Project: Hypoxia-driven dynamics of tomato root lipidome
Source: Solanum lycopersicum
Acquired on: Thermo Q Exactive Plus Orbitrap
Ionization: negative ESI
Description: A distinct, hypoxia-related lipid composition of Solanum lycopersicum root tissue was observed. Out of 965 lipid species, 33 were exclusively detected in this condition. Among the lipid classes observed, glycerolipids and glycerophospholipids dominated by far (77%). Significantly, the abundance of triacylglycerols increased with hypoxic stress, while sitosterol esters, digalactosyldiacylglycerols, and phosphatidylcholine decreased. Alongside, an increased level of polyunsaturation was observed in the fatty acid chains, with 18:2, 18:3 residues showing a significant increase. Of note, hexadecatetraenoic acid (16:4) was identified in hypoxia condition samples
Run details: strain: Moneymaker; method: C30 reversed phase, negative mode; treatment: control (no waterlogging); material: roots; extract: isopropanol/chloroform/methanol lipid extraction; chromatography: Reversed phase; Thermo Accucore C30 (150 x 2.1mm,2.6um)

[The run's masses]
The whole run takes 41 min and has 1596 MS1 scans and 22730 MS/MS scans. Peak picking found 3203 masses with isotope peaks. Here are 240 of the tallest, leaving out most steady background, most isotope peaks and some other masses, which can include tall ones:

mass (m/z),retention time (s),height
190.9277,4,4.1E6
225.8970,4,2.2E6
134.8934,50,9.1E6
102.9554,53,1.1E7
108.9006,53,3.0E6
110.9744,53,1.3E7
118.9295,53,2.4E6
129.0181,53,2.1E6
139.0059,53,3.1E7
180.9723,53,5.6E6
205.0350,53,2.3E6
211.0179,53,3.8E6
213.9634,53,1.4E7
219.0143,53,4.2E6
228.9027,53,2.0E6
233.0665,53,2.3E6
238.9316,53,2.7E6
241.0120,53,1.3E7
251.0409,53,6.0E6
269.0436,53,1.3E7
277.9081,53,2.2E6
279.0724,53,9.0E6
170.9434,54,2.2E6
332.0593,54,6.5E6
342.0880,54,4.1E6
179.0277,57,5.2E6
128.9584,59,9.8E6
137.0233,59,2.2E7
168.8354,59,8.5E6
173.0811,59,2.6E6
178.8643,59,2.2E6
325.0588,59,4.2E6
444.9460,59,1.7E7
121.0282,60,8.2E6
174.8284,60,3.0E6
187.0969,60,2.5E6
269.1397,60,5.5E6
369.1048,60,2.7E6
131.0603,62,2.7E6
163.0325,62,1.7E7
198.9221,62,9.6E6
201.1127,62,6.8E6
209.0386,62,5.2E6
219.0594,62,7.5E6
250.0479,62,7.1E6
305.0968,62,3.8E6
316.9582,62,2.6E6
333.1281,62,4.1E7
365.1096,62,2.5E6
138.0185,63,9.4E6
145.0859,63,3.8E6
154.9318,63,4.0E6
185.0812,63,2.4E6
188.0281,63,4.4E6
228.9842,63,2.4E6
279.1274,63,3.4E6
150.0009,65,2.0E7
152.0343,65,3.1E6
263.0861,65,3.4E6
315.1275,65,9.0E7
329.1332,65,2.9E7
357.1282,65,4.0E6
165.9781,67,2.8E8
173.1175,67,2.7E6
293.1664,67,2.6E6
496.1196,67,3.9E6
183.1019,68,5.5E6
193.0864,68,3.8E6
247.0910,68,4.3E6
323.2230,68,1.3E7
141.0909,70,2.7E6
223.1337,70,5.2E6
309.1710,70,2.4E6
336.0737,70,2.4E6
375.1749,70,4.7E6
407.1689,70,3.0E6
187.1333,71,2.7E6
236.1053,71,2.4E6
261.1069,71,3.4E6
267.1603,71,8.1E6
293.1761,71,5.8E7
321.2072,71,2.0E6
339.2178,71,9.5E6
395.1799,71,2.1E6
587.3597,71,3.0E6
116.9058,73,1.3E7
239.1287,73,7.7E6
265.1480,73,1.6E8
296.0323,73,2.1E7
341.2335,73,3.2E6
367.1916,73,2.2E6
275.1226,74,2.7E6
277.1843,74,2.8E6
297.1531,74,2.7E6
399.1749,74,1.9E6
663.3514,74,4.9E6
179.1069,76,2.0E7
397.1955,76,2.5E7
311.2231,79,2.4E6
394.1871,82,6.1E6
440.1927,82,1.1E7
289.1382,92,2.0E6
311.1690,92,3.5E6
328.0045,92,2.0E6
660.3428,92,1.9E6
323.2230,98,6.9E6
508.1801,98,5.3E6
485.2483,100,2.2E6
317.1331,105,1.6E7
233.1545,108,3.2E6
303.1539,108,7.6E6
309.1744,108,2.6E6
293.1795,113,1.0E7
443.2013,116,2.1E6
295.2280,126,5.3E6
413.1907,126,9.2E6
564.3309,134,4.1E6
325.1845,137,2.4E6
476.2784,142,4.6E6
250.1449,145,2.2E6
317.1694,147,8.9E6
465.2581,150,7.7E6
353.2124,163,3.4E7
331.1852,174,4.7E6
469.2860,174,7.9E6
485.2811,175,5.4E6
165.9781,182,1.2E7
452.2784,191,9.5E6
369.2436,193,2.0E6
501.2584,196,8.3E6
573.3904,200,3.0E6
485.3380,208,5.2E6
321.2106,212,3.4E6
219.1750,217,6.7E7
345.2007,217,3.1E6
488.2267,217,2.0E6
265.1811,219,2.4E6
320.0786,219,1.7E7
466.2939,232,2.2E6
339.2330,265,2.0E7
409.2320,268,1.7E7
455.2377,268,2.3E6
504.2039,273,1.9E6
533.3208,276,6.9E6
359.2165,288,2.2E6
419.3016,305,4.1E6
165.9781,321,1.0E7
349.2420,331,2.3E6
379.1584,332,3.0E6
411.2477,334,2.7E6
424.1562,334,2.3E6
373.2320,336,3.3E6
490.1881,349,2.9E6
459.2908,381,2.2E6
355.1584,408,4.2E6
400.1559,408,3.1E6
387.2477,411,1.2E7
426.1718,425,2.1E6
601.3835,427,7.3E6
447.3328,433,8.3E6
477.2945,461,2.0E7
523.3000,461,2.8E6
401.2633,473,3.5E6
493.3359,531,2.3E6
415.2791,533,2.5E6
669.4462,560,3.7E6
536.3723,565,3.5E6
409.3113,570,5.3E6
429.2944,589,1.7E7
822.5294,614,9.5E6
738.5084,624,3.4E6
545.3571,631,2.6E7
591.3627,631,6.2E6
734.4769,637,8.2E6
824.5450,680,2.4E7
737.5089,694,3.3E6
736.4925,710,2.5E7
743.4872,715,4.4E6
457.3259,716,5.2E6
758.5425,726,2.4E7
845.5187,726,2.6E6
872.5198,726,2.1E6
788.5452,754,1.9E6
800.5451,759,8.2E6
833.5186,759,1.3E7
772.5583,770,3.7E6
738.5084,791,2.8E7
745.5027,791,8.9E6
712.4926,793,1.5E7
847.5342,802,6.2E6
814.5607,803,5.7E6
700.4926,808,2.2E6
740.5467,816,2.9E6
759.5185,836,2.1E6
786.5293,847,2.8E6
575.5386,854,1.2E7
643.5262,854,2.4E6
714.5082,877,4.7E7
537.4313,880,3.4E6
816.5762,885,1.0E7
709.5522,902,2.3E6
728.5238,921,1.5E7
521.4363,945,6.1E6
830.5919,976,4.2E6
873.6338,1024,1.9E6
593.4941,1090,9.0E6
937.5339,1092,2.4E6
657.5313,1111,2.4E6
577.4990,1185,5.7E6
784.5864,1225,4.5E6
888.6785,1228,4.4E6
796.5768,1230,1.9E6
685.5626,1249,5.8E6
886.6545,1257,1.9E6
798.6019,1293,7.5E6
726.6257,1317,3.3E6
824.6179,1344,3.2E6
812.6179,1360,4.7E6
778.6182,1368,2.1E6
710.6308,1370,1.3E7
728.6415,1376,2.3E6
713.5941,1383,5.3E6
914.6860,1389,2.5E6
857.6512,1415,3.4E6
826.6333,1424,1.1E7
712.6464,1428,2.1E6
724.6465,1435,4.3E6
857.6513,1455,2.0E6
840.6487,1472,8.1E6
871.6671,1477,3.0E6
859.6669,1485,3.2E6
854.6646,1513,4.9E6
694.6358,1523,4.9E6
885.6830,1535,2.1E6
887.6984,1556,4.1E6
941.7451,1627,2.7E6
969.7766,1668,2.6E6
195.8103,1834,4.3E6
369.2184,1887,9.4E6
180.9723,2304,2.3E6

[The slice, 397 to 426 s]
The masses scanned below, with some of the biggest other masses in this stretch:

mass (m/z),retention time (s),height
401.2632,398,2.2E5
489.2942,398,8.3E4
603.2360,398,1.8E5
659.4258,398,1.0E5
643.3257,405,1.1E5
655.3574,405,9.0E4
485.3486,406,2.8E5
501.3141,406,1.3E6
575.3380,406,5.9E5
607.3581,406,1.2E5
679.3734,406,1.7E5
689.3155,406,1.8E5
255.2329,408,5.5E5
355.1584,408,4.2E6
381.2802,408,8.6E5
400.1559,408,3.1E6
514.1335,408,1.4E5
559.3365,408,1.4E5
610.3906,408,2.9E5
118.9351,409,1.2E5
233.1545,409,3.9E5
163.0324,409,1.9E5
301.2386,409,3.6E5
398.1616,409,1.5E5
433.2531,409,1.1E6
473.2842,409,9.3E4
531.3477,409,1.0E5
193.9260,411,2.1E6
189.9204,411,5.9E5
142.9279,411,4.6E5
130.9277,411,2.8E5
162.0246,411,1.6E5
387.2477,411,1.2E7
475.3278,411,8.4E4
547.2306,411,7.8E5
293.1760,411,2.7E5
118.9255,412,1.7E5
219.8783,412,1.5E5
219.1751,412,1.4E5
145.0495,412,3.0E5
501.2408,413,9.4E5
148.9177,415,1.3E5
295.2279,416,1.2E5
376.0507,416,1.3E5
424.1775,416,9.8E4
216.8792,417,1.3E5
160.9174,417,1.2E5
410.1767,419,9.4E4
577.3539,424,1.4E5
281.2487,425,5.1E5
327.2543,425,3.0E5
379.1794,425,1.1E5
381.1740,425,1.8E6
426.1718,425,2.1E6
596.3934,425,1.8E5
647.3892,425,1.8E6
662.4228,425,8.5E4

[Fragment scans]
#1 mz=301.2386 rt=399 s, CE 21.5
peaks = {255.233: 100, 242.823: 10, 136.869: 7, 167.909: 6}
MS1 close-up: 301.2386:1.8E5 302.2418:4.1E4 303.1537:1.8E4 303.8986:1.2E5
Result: Composition C17H33O4-; not identified further. Confidence 1.00. Class: Fatty Acyls.

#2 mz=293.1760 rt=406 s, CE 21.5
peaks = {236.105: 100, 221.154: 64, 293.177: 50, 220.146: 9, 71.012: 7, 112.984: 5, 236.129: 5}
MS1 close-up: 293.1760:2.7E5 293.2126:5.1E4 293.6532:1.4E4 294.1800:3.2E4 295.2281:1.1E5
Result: Likely formula C17H26O4 ([M-H]-, ion C17H25O4-). Confidence 0.98.
Possible structures for C17H26O4 [M-H]- (probability):
  CC(C)(C)C1=CC(O)(CCC(=O)O)C=C(C(C)(C)C)C1=O 0.37
  CCOC(=O)C1=CC(O)(C(C)(C)C)C(=O)C(C(C)(C)C)=C1 0.04
  (3,5-ditert-butyl-4-hydroxyphenyl) 3-hydroxypropanoate, CC(C)(C)c1cc(OC(=O)CCO)cc(C(C)(C)C)c1O 0.04
  something else 0.55

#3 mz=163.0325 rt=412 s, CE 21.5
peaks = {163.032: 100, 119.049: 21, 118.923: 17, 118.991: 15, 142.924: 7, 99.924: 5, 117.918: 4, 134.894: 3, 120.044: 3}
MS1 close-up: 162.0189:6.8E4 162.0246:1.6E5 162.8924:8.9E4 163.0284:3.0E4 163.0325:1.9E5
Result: Reads as inorganic or metal-containing ion. Confidence 0.80. The spectrum may be mixed.

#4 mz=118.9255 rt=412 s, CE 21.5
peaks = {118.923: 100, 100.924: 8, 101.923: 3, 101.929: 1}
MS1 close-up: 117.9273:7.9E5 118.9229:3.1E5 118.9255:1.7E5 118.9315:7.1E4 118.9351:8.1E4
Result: Reads as inorganic or metal-containing ion. Confidence 0.80. The spectrum may be mixed.

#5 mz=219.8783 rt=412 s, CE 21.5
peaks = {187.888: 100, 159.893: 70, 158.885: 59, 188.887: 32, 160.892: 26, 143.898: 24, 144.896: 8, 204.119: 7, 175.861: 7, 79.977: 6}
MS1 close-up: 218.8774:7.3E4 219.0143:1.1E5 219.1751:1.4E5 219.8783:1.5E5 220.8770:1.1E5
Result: Reads as inorganic or metal-containing ion. Confidence 0.80. The spectrum may be mixed.

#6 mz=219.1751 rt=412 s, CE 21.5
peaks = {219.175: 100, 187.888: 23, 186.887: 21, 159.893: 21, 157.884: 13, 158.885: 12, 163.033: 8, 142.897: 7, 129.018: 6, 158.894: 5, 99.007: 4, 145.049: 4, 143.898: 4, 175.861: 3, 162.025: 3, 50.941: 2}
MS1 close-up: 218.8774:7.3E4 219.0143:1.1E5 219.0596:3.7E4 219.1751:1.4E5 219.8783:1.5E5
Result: Reads as inorganic or metal-containing ion. A better scan would help confirm this. Confidence 0.78. The spectrum may be mixed.

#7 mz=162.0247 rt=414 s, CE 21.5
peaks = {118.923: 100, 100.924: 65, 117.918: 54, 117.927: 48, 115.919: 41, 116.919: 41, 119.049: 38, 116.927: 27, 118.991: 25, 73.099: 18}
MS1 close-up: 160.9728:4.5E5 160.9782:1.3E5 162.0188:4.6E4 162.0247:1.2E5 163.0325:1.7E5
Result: Reads as inorganic or metal-containing ion. Confidence 0.80. The spectrum may be mixed.

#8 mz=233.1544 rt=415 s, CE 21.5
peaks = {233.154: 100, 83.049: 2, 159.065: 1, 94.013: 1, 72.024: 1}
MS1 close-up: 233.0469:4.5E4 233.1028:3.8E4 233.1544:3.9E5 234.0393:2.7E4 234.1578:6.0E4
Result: Best ion formula, uncertain: C15H21O2-. A better scan would help confirm this.

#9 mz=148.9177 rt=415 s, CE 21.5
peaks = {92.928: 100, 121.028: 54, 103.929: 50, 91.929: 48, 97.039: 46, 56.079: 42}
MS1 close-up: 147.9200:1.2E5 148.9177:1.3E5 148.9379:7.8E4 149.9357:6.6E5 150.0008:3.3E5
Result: Reads as inorganic or metal-containing ion. A better scan would help confirm this. Confidence 0.78.

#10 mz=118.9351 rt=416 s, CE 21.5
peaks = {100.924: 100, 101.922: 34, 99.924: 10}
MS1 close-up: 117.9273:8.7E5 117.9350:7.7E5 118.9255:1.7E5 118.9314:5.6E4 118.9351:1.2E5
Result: Reads as inorganic or metal-containing ion. A better scan would help confirm this. Confidence 0.78. The spectrum may be mixed.

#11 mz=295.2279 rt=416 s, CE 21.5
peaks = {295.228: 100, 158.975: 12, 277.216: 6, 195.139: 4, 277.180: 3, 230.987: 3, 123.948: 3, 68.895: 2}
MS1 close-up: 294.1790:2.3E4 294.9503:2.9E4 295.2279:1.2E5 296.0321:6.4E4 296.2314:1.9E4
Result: Losses from the precursor: H2O to 277.216. Composition C18H31O3-; not identified further.

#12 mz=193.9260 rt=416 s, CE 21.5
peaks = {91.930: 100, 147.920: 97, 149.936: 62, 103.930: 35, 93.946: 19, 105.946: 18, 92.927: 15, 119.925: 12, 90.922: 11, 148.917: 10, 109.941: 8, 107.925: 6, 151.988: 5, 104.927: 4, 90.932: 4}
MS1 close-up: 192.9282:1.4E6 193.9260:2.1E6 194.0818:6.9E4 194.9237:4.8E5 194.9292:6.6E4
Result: Reads as inorganic or metal-containing ion. Confidence 0.80.

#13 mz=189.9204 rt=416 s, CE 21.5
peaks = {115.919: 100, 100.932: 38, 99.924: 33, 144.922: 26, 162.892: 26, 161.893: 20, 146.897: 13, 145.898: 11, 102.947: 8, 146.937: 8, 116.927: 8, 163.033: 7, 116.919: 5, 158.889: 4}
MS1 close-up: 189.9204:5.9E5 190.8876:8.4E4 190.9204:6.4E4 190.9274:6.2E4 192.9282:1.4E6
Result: Reads as inorganic or metal-containing ion. Confidence 0.80.

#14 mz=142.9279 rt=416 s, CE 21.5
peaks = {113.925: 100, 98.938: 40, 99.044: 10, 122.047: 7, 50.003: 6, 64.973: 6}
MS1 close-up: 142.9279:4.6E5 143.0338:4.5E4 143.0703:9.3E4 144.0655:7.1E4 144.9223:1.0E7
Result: Reads as inorganic or metal-containing ion. A better scan would help confirm this. Confidence 0.78.

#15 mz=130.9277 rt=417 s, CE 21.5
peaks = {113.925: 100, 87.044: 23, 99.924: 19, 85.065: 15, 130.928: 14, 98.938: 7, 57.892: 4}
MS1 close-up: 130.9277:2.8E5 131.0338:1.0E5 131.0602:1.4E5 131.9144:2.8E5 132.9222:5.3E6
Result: Reads as inorganic or metal-containing ion. Confidence 0.80. The spectrum may be mixed.

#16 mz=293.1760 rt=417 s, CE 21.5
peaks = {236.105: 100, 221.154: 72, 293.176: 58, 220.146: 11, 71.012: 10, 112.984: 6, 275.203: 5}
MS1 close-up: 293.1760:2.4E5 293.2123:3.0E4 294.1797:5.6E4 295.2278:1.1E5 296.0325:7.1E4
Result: Likely formula C17H26O4 ([M-H]-, ion C17H25O4-). Confidence 0.99.
Possible structures for C17H26O4 [M-H]- (probability):
  CC(C)(C)C1=CC(O)(CCC(=O)O)C=C(C(C)(C)C)C1=O 0.37
  CCOC(=O)C1=CC(O)(C(C)(C)C)C(=O)C(C(C)(C)C)=C1 0.04
  (3,5-ditert-butyl-4-hydroxyphenyl) 3-hydroxypropanoate, CC(C)(C)c1cc(OC(=O)CCO)cc(C(C)(C)C)c1O 0.04
  something else 0.55

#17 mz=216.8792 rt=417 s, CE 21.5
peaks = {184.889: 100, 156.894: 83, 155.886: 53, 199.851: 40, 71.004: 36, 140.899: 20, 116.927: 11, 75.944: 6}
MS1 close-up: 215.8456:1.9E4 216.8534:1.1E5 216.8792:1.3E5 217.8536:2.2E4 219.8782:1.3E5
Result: Reads as inorganic or metal-containing ion. Confidence 0.80.

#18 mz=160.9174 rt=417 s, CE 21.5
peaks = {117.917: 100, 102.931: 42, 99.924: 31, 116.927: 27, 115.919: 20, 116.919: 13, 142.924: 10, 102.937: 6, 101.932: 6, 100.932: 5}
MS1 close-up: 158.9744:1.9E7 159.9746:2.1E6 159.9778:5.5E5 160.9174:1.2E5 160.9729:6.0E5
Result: Reads as inorganic or metal-containing ion. Confidence 0.80. The spectrum may be mixed.

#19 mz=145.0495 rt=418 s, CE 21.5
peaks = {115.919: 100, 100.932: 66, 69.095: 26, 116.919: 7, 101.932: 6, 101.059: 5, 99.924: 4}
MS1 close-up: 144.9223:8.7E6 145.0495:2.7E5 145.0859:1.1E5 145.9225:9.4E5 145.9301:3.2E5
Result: Reads as inorganic or metal-containing ion. Confidence 0.80. The spectrum may be mixed.

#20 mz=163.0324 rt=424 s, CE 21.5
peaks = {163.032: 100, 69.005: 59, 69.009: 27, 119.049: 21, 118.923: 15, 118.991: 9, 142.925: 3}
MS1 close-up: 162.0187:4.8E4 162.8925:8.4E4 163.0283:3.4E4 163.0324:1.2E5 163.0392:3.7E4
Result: Reads as inorganic or metal-containing ion. A better scan would help confirm this. Confidence 0.78. The spectrum may be mixed.

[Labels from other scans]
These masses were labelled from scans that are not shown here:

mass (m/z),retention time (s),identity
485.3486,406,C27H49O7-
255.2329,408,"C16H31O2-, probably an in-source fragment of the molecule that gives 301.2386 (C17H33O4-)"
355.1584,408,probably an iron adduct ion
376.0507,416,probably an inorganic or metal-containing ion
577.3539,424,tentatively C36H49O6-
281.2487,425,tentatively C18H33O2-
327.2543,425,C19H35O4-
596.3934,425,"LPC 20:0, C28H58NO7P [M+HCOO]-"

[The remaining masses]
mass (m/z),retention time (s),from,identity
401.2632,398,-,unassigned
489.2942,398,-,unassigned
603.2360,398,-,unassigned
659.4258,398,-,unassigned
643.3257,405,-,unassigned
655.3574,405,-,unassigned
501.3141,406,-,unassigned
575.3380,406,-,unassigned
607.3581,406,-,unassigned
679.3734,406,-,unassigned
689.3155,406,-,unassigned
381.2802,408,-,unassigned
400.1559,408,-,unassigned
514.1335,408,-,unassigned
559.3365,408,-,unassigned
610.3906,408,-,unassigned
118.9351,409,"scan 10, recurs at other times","probably an inorganic or metal-containing ion (perhaps background, or a peak's tail)"
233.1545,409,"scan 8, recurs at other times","tentatively C15H21O2- (perhaps background, or a peak's tail)"
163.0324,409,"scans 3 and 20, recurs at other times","probably an inorganic or metal-containing ion (perhaps background, or a peak's tail)"
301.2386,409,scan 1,C17H33O4-
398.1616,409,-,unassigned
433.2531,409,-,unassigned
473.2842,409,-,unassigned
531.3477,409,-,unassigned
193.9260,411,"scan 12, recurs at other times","probably an inorganic or metal-containing ion (perhaps background, or a peak's tail)"
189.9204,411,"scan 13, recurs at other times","probably an inorganic or metal-containing ion (perhaps background, or a peak's tail)"
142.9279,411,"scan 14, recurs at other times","probably an inorganic or metal-containing ion (perhaps background, or a peak's tail)"
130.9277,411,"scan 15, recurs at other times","probably an inorganic or metal-containing ion (perhaps background, or a peak's tail)"
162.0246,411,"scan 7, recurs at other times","probably an inorganic or metal-containing ion (perhaps background, or a peak's tail)"
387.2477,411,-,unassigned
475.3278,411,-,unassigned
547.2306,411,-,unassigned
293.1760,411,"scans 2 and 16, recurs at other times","probably C17H26O4 [M-H]- (perhaps background, or a peak's tail)"
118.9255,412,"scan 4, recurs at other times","probably an inorganic or metal-containing ion (perhaps background, or a peak's tail)"
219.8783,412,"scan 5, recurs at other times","probably an inorganic or metal-containing ion (perhaps background, or a peak's tail)"
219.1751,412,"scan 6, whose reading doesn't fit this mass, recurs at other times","unassigned (perhaps background, or a peak's tail)"
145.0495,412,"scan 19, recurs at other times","probably an inorganic or metal-containing ion (perhaps background, or a peak's tail)"
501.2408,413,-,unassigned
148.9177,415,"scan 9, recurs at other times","probably an inorganic or metal-containing ion (perhaps background, or a peak's tail)"
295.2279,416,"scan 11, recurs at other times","probably C18H31O3- (perhaps background, or a peak's tail)"
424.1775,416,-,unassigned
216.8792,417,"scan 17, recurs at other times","probably an inorganic or metal-containing ion (perhaps background, or a peak's tail)"
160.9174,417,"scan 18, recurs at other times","probably an inorganic or metal-containing ion (perhaps background, or a peak's tail)"
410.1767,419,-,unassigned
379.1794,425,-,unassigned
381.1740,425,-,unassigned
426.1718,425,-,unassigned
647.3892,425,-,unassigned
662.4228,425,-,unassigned